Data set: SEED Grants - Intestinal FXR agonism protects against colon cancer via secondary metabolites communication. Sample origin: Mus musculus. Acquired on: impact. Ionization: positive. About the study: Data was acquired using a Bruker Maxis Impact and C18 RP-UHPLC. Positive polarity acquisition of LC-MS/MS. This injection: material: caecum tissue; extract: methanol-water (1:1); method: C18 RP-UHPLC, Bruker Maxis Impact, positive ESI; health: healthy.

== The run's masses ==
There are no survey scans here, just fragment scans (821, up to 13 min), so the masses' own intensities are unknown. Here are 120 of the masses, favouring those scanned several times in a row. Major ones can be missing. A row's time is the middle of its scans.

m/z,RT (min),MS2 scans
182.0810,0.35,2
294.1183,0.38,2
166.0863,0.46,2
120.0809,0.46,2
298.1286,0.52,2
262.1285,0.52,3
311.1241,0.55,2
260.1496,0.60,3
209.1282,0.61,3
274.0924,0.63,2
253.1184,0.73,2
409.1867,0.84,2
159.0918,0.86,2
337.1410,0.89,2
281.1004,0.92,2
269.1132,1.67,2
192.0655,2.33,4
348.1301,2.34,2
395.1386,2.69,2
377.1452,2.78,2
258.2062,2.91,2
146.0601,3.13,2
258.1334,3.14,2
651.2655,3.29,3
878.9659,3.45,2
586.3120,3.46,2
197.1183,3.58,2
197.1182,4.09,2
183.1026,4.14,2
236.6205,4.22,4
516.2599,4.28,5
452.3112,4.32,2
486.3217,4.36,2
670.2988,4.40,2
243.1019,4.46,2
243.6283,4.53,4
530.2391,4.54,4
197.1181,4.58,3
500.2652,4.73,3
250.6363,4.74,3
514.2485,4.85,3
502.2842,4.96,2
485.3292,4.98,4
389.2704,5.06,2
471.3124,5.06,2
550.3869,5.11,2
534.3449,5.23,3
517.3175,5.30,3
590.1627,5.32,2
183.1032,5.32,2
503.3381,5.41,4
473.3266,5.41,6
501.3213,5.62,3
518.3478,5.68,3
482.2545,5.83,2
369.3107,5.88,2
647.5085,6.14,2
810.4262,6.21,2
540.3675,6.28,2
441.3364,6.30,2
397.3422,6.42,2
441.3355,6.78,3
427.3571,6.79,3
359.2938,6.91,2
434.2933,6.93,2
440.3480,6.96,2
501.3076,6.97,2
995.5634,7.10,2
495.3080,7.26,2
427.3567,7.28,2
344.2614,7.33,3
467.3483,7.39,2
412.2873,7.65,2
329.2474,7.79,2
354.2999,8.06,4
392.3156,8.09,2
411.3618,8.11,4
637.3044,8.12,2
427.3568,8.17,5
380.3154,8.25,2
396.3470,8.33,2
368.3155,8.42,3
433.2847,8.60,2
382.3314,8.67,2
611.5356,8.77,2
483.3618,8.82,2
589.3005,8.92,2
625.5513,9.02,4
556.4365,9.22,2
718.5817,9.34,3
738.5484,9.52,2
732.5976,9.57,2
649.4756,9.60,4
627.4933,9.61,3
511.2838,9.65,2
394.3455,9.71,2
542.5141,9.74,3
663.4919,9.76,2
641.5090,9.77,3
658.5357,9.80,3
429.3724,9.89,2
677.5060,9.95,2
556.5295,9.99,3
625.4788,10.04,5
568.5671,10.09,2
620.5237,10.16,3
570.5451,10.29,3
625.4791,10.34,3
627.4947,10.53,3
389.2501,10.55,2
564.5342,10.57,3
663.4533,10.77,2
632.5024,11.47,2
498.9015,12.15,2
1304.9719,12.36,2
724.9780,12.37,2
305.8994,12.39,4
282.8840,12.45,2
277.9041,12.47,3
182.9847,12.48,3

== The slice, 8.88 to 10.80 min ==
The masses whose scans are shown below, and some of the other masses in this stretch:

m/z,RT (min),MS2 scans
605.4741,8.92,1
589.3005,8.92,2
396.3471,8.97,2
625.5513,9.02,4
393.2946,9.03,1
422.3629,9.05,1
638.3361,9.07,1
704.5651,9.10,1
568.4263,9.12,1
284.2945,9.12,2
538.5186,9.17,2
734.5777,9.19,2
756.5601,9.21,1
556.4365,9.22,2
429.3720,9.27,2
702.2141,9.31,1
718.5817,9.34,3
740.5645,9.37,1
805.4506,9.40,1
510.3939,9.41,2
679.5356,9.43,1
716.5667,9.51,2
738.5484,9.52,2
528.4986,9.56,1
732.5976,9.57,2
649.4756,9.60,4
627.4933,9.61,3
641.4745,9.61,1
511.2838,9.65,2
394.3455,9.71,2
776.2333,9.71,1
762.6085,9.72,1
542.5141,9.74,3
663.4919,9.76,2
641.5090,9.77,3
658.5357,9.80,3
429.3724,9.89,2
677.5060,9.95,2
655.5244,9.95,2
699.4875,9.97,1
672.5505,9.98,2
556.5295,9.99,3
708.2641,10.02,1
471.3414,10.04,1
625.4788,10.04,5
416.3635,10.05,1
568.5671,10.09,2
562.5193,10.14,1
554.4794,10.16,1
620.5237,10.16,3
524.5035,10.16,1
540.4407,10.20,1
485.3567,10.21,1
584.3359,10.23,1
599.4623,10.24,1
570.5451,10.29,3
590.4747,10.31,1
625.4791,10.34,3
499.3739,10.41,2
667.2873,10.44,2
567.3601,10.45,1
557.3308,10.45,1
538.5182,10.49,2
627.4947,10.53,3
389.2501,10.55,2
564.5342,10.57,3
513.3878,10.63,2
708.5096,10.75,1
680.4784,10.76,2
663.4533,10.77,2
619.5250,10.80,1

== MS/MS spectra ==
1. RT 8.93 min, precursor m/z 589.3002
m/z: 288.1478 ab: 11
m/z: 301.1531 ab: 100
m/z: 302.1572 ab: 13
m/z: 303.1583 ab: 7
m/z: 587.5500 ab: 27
Ion formula probably C33H41N4O6+. Estimated probability 0.64.
Peak formulas, by exact mass: m/z 301.1531 C14H23NO6+•; m/z 288.1478 C16H20N2O3+•

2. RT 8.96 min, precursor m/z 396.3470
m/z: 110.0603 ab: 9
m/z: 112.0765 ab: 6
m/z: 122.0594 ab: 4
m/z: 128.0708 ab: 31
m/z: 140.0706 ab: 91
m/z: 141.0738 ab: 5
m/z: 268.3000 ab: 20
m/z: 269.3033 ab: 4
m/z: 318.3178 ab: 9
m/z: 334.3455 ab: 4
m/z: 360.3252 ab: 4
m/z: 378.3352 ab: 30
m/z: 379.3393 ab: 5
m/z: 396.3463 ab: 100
The ion is C24H46NO3+. Estimated probability 0.99.
Peak formulas, by exact mass: m/z 396.3463 C24H46NO3+ precursor; m/z 360.3252 C24H42NO+ loss of 2 H2O; m/z 268.3000 C18H38N+ loss of C6H8O3; m/z 140.0706 C7H10NO2+; m/z 128.0708 C6H10NO2+; m/z 122.0594 C7H8NO+; m/z 112.0765 C6H10NO+; m/z 110.0603 C6H8NO+

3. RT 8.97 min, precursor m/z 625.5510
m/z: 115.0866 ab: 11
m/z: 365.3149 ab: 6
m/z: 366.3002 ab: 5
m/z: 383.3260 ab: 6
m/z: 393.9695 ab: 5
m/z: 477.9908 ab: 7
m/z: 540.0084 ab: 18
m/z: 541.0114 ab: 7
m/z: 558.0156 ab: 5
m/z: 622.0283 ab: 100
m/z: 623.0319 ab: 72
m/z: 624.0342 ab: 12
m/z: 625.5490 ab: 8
The ion is C37H73N2O5+. Much of the strong signal is not assigned to this ion.

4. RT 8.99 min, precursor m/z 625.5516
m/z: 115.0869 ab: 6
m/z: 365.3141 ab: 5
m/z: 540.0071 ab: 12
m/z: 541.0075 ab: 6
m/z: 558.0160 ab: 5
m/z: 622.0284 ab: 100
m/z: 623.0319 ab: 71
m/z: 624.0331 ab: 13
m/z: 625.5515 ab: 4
The ion is C37H73N2O5+. Much of the strong signal is not assigned to this ion.

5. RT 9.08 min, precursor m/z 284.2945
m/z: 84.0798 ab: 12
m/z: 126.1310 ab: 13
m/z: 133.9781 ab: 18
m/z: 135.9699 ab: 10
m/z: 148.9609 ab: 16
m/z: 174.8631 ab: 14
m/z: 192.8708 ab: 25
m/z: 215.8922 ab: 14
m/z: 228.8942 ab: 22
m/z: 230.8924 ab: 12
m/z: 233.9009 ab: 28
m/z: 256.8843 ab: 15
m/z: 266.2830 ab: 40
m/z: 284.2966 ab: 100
The ion is C18H38NO+. Much of the strong signal is not assigned to this ion.

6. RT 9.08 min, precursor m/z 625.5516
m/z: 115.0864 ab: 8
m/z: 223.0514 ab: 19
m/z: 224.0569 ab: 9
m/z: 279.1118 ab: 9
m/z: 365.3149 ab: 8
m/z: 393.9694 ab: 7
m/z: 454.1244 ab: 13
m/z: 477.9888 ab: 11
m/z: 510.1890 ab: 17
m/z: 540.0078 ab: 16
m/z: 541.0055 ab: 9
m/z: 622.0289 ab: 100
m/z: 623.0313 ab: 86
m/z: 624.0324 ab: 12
Ion formula probably C37H73N2O5+. This scan alone may not settle the call. Much of the strong signal is not assigned to this ion.

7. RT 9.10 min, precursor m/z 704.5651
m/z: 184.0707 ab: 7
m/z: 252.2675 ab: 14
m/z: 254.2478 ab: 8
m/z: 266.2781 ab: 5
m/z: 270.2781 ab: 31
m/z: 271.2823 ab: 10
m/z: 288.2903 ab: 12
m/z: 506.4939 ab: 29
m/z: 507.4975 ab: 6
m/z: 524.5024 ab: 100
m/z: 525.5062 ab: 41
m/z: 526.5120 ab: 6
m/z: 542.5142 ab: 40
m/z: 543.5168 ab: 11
Ion C39H78NO9+, likely [M+H]+ of C39H77NO9; structure open. Estimated probability 0.98. Likely class: Sphingolipids.
Peak formulas, by exact mass: m/z 542.5142 C33H68NO4+ loss of C6H10O5; m/z 524.5024 C33H66NO3+ loss of C6H12O6; m/z 506.4939 C33H64NO2+ loss of C6H14O7; m/z 288.2903 C17H38NO2+; m/z 254.2478 C16H32NO+

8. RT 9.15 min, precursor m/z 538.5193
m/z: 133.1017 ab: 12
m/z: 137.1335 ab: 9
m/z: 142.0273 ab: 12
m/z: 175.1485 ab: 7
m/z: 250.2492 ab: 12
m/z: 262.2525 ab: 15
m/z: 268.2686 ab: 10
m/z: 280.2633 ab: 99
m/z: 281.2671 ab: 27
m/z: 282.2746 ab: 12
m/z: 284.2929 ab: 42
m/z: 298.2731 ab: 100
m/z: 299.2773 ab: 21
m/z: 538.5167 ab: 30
The ion is C34H68NO3+. This scan alone may not settle the call. Estimated probability 0.92.
Peak formulas, by exact mass: m/z 538.5167 C34H68NO3+ precursor; m/z 298.2731 C18H36NO2+; m/z 280.2633 C18H34NO+; m/z 262.2525 C18H32N+; m/z 175.1485 C13H19+; m/z 137.1335 C10H17+; m/z 133.1017 C10H13+

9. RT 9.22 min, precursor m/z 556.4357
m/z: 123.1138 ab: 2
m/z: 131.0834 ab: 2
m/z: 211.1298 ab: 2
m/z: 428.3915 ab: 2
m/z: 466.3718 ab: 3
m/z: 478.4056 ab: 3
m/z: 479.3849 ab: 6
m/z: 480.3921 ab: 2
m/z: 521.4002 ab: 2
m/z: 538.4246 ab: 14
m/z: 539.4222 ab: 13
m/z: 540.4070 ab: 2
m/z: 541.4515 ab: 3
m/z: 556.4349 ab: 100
Ion formula probably C35H58NO4+.

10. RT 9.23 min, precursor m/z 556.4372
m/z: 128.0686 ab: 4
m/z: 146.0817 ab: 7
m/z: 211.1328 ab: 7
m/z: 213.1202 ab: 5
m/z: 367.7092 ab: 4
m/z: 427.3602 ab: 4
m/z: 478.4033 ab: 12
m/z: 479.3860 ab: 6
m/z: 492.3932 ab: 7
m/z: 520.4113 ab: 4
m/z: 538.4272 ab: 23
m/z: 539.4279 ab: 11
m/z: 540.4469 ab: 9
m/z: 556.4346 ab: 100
Ion formula probably C35H58NO4+. This scan alone may not settle the call.

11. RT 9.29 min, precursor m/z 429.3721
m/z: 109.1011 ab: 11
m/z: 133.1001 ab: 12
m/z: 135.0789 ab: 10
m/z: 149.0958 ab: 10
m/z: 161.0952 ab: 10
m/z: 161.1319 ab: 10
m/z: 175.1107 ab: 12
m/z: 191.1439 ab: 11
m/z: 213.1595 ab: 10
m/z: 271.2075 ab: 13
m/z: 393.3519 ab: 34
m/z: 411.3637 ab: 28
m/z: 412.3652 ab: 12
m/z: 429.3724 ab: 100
The ion is C29H49O2+.

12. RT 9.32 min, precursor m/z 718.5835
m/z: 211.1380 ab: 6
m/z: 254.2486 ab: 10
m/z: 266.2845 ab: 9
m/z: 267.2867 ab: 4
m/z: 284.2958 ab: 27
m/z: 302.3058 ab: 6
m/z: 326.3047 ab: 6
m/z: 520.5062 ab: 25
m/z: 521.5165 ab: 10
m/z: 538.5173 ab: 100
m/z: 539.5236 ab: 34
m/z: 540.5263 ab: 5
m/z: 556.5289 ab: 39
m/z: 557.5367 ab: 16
The ion is C40H80NO9+.

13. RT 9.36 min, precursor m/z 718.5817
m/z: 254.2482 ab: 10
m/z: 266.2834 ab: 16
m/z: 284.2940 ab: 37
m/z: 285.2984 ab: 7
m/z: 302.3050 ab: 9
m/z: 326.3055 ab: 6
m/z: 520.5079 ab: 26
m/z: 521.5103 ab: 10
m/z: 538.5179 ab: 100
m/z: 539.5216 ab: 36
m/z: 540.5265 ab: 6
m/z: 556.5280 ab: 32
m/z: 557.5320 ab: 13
Probably HexCer 34:0;O3, C40H79NO9, as [M+H]+. Estimated probability 0.76.
Peak formulas, by exact mass: m/z 556.5280 C34H70NO4+ loss of C6H10O5; m/z 538.5179 C34H68NO3+ loss of C6H12O6; m/z 520.5079 C34H66NO2+ loss of C6H14O7; m/z 326.3055 C20H40NO2+; m/z 302.3050 C18H40NO2+; m/z 284.2940 C18H38NO+; m/z 266.2834 C18H36N+; m/z 254.2482 C16H32NO+

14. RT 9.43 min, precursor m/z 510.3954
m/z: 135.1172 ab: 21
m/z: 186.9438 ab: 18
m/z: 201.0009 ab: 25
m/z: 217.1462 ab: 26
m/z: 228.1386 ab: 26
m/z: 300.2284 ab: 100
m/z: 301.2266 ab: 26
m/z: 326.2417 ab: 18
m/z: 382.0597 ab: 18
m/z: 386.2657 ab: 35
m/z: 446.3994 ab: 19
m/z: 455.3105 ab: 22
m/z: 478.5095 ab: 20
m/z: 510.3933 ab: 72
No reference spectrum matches. No confident formula. Small ions: 135.1172 C10H15+.

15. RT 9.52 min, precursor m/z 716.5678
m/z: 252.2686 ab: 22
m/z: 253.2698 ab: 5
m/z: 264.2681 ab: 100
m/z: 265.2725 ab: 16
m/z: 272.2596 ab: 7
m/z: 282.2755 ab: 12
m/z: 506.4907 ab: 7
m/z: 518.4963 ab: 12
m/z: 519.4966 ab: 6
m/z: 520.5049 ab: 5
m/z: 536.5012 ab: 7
Probably HexCer 34:1;O3, C40H77NO9, as [M+H]+. This scan alone may not settle the call. Estimated probability 0.71.
Peak formulas, by exact mass: m/z 272.2596 C16H34NO2+; m/z 264.2681 C18H34N+; m/z 252.2686 C17H34N+

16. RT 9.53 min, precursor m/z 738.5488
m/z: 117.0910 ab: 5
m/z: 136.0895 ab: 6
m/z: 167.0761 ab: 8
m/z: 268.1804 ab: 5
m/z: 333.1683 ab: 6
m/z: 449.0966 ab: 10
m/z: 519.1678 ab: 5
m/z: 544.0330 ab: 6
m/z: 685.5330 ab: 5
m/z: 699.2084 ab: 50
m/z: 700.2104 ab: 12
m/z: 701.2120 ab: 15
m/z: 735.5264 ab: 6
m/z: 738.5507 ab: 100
Elutes with scan 15, and the two masses fit one molecule, C40H77NO9, as [M+H]+ there and [M+Na]+ here. So this ion is probably C40H77NNaO9+.

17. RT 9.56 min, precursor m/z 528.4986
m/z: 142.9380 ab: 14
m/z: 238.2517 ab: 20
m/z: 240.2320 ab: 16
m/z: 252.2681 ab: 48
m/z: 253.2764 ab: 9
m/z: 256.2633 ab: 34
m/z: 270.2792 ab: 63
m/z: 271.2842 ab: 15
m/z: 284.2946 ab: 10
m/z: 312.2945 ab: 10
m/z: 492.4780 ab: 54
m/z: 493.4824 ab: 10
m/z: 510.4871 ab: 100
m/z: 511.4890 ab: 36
Ion C32H66NO4+, likely [M+H]+ of C32H65NO4; structure open. Estimated probability 0.97. Likely class: Sphingolipids.
Peak formulas, by exact mass: m/z 510.4871 C32H64NO3+ loss of H2O; m/z 492.4780 C32H62NO2+ loss of 2 H2O; m/z 284.2946 C18H38NO+; m/z 270.2792 C17H36NO+; m/z 256.2633 C16H34NO+; m/z 252.2681 C17H34N+; m/z 240.2320 C15H30NO+

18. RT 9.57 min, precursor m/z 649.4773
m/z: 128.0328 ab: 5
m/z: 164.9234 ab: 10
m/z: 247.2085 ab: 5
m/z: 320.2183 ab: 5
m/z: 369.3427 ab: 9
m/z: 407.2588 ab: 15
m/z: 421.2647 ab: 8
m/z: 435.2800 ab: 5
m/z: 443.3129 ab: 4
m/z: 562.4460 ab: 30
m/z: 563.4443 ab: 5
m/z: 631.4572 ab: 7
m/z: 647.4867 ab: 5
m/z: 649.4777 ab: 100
The ion is C35H66N2NaO7+. This scan alone may not settle the call.

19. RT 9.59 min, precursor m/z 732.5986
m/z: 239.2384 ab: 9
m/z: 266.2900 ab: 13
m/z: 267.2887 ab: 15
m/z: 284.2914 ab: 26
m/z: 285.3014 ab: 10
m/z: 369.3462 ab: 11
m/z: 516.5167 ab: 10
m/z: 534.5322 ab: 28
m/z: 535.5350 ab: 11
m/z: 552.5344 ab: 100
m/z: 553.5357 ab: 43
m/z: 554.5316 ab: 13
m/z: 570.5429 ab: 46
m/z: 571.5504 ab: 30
Ion C41H82NO9+, likely [M+H]+ of C41H81NO9; structure open.

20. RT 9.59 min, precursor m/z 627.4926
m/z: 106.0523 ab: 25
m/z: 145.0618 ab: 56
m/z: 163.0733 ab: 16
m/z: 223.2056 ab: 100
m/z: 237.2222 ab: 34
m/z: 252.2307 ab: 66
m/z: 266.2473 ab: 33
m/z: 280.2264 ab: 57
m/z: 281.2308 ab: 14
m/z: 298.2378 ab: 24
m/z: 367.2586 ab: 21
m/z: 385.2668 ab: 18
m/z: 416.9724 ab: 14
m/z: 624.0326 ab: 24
Ion C35H67N2O7+, likely [M+H]+ of C35H66N2O7; structure open. Estimated probability 0.96. Likely class: Carboxylic acids and derivatives.
Possible structures for C35H66N2O7 [M+H]+ (probability): CCCCCCCCCCCCCCC(=O)OC(CCCCCCC)CCCCCCC(=O)NCC(=O)NC(CO)C(=O)O, p=13%; CC(C)CCCCCCCCCCCC(=O)OC(CCCCCCCCCC(C)C)CC(=O)NCC(=O)NC(CO)C(=O)O (in silico), p=12%; NAGlySer 14:0/16:0, CCCCCCCCCCCCCC(=O)OC(CCCCCCCC)CCCCCCC(=O)NCC(=O)NC(CO)C(=O)O, p=9%; not listed, p=66%
Peak formulas, by exact mass: m/z 367.2586 C20H35N2O4+; m/z 298.2378 C17H32NO3+; m/z 280.2264 C17H30NO2+; m/z 266.2473 C17H32NO+; m/z 237.2222 C16H29O+; m/z 223.2056 C15H27O+; m/z 145.0618 C5H9N2O3+; m/z 106.0523 C6H6N2+•

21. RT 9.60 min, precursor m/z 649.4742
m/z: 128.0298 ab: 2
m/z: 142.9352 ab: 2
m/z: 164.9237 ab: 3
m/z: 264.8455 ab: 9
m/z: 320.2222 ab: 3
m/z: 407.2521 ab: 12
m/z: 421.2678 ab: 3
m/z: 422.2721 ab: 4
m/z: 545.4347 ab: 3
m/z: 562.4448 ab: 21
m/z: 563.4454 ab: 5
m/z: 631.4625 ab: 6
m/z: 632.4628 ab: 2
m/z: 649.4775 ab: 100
Comes out with scan 20, and the two masses fit one molecule, C35H66N2O7, as [M+H]+ there and [M+Na]+ here. The ion is then C35H66N2NaO7+.
Possible structures for C35H66N2O7 [M+Na]+ (probability): CCCCCCCCCCCCCCC(=O)OC(CCCCCCC)CCCCCCC(=O)NCC(=O)NC(CO)C(=O)O, p=8%; CC(C)CCCCCCCCCCCC(=O)OC(CCCCCCCCCC(C)C)CC(=O)NCC(=O)NC(CO)C(=O)O (in silico), p=6%; NAGlySer 14:0/16:0, CCCCCCCCCCCCCC(=O)OC(CCCCCCCC)CCCCCCC(=O)NCC(=O)NC(CO)C(=O)O, p=6%; CC(C)CCCCCCCCCCC(=O)OC(CCCCCCCCCCC(C)C)CC(=O)NCC(=O)NC(CO)C(=O)O (in silico), p=4%; not listed, p=76%
Peak formulas, by exact mass: m/z 649.4775 C35H66N2NaO7+ precursor; m/z 421.2678 C21H38N2NaO5+; m/z 407.2521 C20H36N2NaO5+; m/z 320.2222 C19H30NO3+

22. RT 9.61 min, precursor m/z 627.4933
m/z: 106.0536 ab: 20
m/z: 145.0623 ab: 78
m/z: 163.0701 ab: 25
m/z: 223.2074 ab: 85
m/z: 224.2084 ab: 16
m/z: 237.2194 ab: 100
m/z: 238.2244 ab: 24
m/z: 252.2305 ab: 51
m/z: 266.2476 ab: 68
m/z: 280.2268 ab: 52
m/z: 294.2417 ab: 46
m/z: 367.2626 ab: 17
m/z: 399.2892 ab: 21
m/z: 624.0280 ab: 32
The ion is C35H67N2O7+. This scan alone may not settle the call.

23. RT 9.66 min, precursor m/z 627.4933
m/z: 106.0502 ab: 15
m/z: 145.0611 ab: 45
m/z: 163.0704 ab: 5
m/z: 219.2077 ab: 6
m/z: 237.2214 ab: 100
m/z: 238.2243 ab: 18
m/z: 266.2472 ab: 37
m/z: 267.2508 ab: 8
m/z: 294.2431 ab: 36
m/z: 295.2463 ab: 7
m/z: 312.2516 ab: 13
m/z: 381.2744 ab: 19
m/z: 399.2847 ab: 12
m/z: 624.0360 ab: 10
Ion C35H67N2O7+, likely [M+H]+ of C35H66N2O7; structure open. Estimated probability 0.98. Likely class: Carboxylic acids and derivatives.
Possible structures for C35H66N2O7 [M+H]+ (probability): NAGlySer 14:0/16:0, CCCCCCCCCCCCCC(=O)OC(CCCCCCCC)CCCCCCC(=O)NCC(=O)NC(CO)C(=O)O, p=10%; CC(C)CCCCCCCCCCC(=O)OC(CCCCCCCCCCC(C)C)CC(=O)NCC(=O)NC(CO)C(=O)O (in silico), p=5%; CCCCCCCCCCCCCCC(=O)OC(CCCCCCC)CCCCCCC(=O)NCC(=O)NC(CO)C(=O)O, p=4%; CCCCCCCCCCCCCC(=O)OC(CCCCCCCCCCCCC)CC(=O)NCC(=O)NC(CO)C(=O)O (in silico), p=4%; not listed, p=77%
Peak formulas, by exact mass: m/z 399.2847 C21H39N2O5+; m/z 381.2744 C21H37N2O4+; m/z 294.2431 C18H32NO2+; m/z 266.2472 C17H32NO+; m/z 237.2214 C16H29O+; m/z 219.2077 C11H27N2O2+; m/z 145.0611 C5H9N2O3+; m/z 106.0502 C3H8NO3+

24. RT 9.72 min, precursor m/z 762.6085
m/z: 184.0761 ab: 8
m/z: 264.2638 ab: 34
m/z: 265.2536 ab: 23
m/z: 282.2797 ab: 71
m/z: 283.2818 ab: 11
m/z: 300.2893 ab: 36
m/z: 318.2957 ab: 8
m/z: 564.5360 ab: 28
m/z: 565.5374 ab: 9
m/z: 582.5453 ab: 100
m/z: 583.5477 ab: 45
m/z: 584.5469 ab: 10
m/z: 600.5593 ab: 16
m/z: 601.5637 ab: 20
Ion C42H84NO10+, likely [M+H]+ of C42H83NO10; structure open. Estimated probability 0.97. Likely class: Sphingolipids.
Peak formulas, by exact mass: m/z 582.5453 C36H72NO4+ loss of C6H12O6; m/z 564.5360 C36H70NO3+ loss of C6H14O7; m/z 300.2893 C18H38NO2+; m/z 282.2797 C18H36NO+; m/z 265.2536 C18H33O+; m/z 184.0761 C12H10NO+

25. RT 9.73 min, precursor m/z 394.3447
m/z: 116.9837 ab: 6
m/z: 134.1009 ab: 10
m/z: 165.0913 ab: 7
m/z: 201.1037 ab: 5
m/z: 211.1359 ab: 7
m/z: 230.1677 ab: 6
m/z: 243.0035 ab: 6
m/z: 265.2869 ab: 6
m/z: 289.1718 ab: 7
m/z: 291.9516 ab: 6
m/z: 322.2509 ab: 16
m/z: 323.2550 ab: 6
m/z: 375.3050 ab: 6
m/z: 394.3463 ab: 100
The ion is C28H44N+. This scan alone may not settle the call.

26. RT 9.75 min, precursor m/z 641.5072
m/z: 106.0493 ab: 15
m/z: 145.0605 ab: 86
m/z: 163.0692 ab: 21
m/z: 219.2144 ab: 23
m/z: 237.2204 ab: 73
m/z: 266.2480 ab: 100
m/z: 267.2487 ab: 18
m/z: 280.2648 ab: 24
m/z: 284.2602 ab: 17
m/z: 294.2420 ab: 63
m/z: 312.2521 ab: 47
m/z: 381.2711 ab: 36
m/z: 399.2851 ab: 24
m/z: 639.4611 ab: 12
Ion C36H69N2O7+, likely [M+H]+ of C36H68N2O7; structure open. Estimated probability 0.97. Likely class: Carboxylic acids and derivatives.
Possible structures for C36H68N2O7 [M+H]+ (probability): Topostin D (D640), CCCCCCCCCCCCCC(CC(=O)NCC(=O)NC(CO)C(=O)O)OC(=O)CCCCCCCCCCCC(C)C, p=21%; CC(C)CCCCCCCCCCCC(=O)OC(CCCCCCCCCCC(C)C)CC(=O)NCC(=O)NC(CO)C(=O)O, p=20%; NAGlySer 15:0/16:0, CCCCCCCCCCCCCCC(=O)OC(CCCCCCCC)CCCCCCC(=O)NCC(=O)NC(CO)C(=O)O, p=13%; not listed, p=46%
Peak formulas, by exact mass: m/z 399.2851 C21H39N2O5+; m/z 294.2420 C18H32NO2+; m/z 266.2480 C17H32NO+; m/z 237.2204 C16H29O+; m/z 145.0605 C5H9N2O3+; m/z 106.0493 C3H8NO3+

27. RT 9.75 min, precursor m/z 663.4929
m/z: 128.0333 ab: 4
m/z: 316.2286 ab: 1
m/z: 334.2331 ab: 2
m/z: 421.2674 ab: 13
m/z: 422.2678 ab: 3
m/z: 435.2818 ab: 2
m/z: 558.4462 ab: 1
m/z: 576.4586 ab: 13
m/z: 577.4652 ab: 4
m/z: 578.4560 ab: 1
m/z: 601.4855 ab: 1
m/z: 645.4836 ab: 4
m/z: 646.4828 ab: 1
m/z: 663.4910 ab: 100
Comes out with scan 26, and the two masses fit one molecule, C36H68N2O7, as [M+H]+ there and [M+Na]+ here. [M+Na]+ of C36H68N2O7; a weak lead is Topostin D (D640), CCCCCCCCCCCCCC(CC(=O)NCC(=O)NC(CO)C(=O)O)OC(=O)CCCCCCCCCCCC(C)C or something close to it. Estimated probability 0.52. Likely class: Carboxylic acids and derivatives.
Peak formulas, by exact mass: m/z 663.4910 C36H68N2NaO7+ precursor; m/z 645.4836 C36H66N2NaO6+ loss of H2O; m/z 576.4586 C33H63NNaO5+ loss of C3H5NO2; m/z 435.2818 C22H40N2NaO5+; m/z 421.2674 C21H38N2NaO5+; m/z 128.0333 C5H6NO3+

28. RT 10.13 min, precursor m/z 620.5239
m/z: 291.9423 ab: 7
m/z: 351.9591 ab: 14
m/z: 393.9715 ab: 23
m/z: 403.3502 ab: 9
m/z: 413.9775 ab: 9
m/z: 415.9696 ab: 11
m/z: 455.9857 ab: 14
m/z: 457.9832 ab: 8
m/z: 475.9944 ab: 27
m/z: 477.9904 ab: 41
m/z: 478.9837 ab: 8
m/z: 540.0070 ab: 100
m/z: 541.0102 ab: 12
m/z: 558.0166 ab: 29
Ion formula probably C38H70NO5+. Much of the strong signal is not assigned to this ion.

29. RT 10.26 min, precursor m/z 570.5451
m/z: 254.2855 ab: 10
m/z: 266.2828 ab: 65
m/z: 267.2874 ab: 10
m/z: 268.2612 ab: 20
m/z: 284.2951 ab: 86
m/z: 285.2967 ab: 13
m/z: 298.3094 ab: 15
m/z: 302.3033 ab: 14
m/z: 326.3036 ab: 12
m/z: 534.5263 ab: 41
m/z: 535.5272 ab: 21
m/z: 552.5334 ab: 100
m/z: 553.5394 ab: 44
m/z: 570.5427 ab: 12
Probably Cer 35:0;O3, C35H71NO4, as [M+H]+. This scan alone may not settle the call. Estimated probability 0.71.
Peak formulas, by exact mass: m/z 570.5427 C35H72NO4+ precursor; m/z 552.5334 C35H70NO3+ loss of H2O; m/z 534.5263 C35H68NO2+ loss of 2 H2O; m/z 298.3094 C19H40NO+; m/z 284.2951 C18H38NO+

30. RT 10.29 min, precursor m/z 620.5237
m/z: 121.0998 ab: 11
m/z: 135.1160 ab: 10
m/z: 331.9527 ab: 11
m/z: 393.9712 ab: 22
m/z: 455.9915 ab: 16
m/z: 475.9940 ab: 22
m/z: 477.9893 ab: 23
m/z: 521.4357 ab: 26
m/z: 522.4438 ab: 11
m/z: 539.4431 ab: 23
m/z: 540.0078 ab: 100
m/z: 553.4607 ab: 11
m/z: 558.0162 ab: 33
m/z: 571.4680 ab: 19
Ion formula probably C38H70NO5+. Much of the strong signal is not assigned to this ion.

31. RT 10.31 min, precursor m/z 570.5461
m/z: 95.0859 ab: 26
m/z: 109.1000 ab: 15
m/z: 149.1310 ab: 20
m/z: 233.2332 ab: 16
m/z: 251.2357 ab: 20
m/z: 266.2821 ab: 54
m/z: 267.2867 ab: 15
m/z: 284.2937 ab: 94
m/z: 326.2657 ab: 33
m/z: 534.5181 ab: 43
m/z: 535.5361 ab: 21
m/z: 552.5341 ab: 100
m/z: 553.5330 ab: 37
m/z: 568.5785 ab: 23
The ion is C35H72NO4+. This scan alone may not settle the call.

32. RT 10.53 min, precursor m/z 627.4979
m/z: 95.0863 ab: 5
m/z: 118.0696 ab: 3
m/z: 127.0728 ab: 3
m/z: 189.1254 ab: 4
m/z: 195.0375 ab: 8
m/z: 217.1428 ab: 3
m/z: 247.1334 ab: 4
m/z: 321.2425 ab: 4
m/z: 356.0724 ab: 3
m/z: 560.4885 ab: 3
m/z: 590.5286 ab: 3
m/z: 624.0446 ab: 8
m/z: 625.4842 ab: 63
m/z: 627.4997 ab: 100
Ion formula probably C40H67O5+.

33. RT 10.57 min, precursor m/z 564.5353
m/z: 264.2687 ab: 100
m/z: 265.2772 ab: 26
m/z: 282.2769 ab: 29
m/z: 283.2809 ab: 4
Tentatively the lipid Cer 36:2;O2 (C36H69NO3, [M+H]+). This scan alone may not settle the call. Estimated probability 0.54.
Peak formulas, by exact mass: m/z 264.2687 C18H34N+

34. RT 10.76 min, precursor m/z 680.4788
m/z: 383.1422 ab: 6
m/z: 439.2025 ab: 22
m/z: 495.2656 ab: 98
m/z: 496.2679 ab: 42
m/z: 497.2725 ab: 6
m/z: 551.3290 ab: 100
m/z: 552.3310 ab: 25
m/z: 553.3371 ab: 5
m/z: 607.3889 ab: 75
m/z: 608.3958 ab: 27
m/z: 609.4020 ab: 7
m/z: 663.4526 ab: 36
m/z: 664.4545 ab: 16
[M+NH4]+ of C42H63O4P, probably Tris(2,4-di-tert-butylphenyl)phosphate, CC(C)(C)c1ccc(OP(=O)(Oc2ccc(C(C)(C)C)cc2C(C)(C)C)Oc2ccc(C(C)(C)C)cc2C(C)(C)C)c(C(C)(C)C)c1. Estimated probability 0.80. Likely class: Organic phosphoric acids and derivatives.
Possible structures for C42H63O4P [M+NH4]+ (probability): Tris(2,4-di-tert-butylphenyl)phosphate, CC(C)(C)c1ccc(OP(=O)(Oc2ccc(C(C)(C)C)cc2C(C)(C)C)Oc2ccc(C(C)(C)C)cc2C(C)(C)C)c(C(C)(C)C)c1, p=80%; not listed, p=20%
Peak formulas, by exact mass: m/z 663.4526 C42H64O4P+ loss of NH3; m/z 607.3889 C38H56O4P+ loss of C4H11N; m/z 551.3290 C34H48O4P+ loss of C8H19N; m/z 495.2656 C30H40O4P+ loss of C12H27N; m/z 439.2025 C26H32O4P+; m/z 383.1422 C22H24O4P+

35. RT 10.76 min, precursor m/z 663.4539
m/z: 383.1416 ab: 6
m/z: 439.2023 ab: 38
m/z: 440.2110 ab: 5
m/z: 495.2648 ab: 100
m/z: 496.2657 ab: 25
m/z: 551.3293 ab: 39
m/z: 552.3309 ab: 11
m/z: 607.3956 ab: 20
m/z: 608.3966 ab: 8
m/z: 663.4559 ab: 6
Elutes with scan 34, and together they fit one molecule, C42H63O4P, as [M+NH4]+ there and [M+H]+ here. Neutral formula C42H63O4P ([M+H]+); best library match Tris(2,4-di-tert-butylphenyl)phosphate, SMILES CC(C)(C)c1ccc(OP(=O)(Oc2ccc(C(C)(C)C)cc2C(C)(C)C)Oc2ccc(C(C)(C)C)cc2C(C)(C)C)c(C(C)(C)C)c1. Class: Organic phosphoric acids and derivatives.
Peak formulas, by exact mass: m/z 663.4559 C42H64O4P+ precursor; m/z 551.3293 C34H48O4P+ loss of C8H16; m/z 495.2648 C30H40O4P+ loss of C12H24; m/z 439.2023 C26H32O4P+; m/z 383.1416 C22H24O4P+

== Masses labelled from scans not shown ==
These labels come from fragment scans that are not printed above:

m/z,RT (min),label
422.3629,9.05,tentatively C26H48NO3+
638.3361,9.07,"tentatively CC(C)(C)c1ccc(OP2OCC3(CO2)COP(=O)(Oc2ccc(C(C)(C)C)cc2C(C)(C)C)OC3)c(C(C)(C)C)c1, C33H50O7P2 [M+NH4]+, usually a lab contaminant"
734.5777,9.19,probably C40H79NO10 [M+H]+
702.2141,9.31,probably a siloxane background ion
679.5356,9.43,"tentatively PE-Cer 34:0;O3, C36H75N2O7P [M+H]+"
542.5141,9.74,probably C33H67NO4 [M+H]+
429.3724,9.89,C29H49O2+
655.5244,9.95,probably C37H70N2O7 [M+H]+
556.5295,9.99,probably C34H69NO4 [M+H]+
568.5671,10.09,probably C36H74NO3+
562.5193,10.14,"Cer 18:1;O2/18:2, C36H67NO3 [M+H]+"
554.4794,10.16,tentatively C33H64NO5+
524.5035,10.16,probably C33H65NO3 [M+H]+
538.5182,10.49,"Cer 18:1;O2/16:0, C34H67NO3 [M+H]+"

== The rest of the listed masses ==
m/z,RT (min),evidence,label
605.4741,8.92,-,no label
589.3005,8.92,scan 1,tentatively C33H41N4O6+
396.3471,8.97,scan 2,C24H46NO3+
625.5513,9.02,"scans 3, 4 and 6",probably C37H73N2O5+ (the spectrum may be mixed)
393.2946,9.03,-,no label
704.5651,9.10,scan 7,probably C39H77NO9 [M+H]+
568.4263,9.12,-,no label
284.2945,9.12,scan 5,probably C18H38NO+ (the spectrum may be mixed)
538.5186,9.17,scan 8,probably C34H68NO3+
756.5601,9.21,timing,probably [M+Na]+ of the molecule that gives 734.5777 (C40H79NO10)
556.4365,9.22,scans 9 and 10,tentatively C35H58NO4+
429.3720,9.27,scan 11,probably C29H49O2+
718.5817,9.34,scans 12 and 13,"likely HexCer 34:0;O3, C40H79NO9 [M+H]+"
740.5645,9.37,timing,probably [M+Na]+ of the molecule that gives 718.5817 (likely HexCer 34:0;O3)
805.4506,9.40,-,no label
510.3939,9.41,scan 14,no label
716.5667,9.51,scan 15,"likely HexCer 34:1;O3, C40H77NO9 [M+H]+"
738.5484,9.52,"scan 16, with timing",probably [M+Na]+ of the molecule that gives 716.5667 (likely HexCer 34:1;O3)
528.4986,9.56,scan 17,probably C32H65NO4 [M+H]+
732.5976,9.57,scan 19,probably C41H81NO9 [M+H]+
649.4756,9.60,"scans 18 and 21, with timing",probably [M+Na]+ of the molecule that gives 627.4933 (C35H66N2O7)
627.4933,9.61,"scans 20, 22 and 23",probably C35H66N2O7 [M+H]+
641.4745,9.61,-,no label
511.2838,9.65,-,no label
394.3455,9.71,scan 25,probably C28H44N+
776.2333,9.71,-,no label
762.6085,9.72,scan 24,probably C42H83NO10 [M+H]+
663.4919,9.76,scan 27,"tentatively Topostin D (D640) or an isomer, C36H68N2O7 [M+Na]+"
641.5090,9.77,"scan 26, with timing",probably [M+H]+ of the molecule that gives 663.4919 (tentatively Topostin D (D640) or an isomer)
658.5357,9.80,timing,probably [M+NH4]+ of the molecule that gives 663.4919 (tentatively Topostin D (D640) or an isomer)
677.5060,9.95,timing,probably [M+Na]+ of the molecule that gives 655.5244 (C37H70N2O7)
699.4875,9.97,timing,probably [M+2Na-H]+ of the molecule that gives 655.5244 (C37H70N2O7)
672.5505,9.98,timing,probably [M+NH4]+ of the molecule that gives 655.5244 (C37H70N2O7)
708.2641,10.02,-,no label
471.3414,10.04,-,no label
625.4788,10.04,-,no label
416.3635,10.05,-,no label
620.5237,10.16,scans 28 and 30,tentatively C38H70NO5+ (the spectrum may be mixed)
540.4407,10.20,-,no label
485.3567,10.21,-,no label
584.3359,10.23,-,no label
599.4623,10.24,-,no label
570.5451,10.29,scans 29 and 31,"likely Cer 35:0;O3, C35H71NO4 [M+H]+"
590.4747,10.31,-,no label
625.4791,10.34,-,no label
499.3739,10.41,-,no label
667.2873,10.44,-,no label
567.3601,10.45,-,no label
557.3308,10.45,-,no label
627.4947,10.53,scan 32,tentatively C40H67O5+
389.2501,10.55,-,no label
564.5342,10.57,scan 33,"tentatively Cer 36:2;O2, C36H69NO3 [M+H]+"
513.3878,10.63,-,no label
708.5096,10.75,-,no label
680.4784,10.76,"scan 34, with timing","probably [M+NH4]+ of the molecule that gives 663.4533 (putatively Tris(2,4-di-tert-butylphenyl)phosphate), usually a lab contaminant"
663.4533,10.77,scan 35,"putatively Tris(2,4-di-tert-butylphenyl)phosphate, C42H63O4P [M+H]+, usually a lab contaminant"
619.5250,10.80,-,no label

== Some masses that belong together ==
- At 9.19 min, 2 masses probably come from one molecule, C40H79NO10: 734.5777 [M+H]+ and 756.5601 [M+Na]+.
- At 9.34 min, 2 masses probably come from one molecule, likely HexCer 34:0;O3 (C40H79NO9): 718.5817 [M+H]+ and 740.5645 [M+Na]+.
- At 9.51 min, 2 masses probably come from one molecule, likely HexCer 34:1;O3 (C40H77NO9): 716.5667 [M+H]+ and 738.5484 [M+Na]+.
- At 9.61 min, 2 masses probably come from one molecule, C35H66N2O7: 627.4933 [M+H]+ and 649.4756 [M+Na]+.
- At 9.76 min, 3 masses probably come from one molecule, tentatively Topostin D (D640) or an isomer (C36H68N2O7): 663.4919 [M+Na]+, 641.5090 [M+H]+ and 658.5357 [M+NH4]+.
- At 9.95 min, 4 masses probably come from one molecule, C37H70N2O7: 655.5244 [M+H]+, 677.5060 [M+Na]+, 672.5505 [M+NH4]+ and 699.4875 [M+2Na-H]+.
- At 10.77 min, 2 masses probably come from one molecule, putatively Tris(2,4-di-tert-butylphenyl)phosphate (C42H63O4P), usually a lab contaminant: 663.4533 [M+H]+ and 680.4784 [M+NH4]+.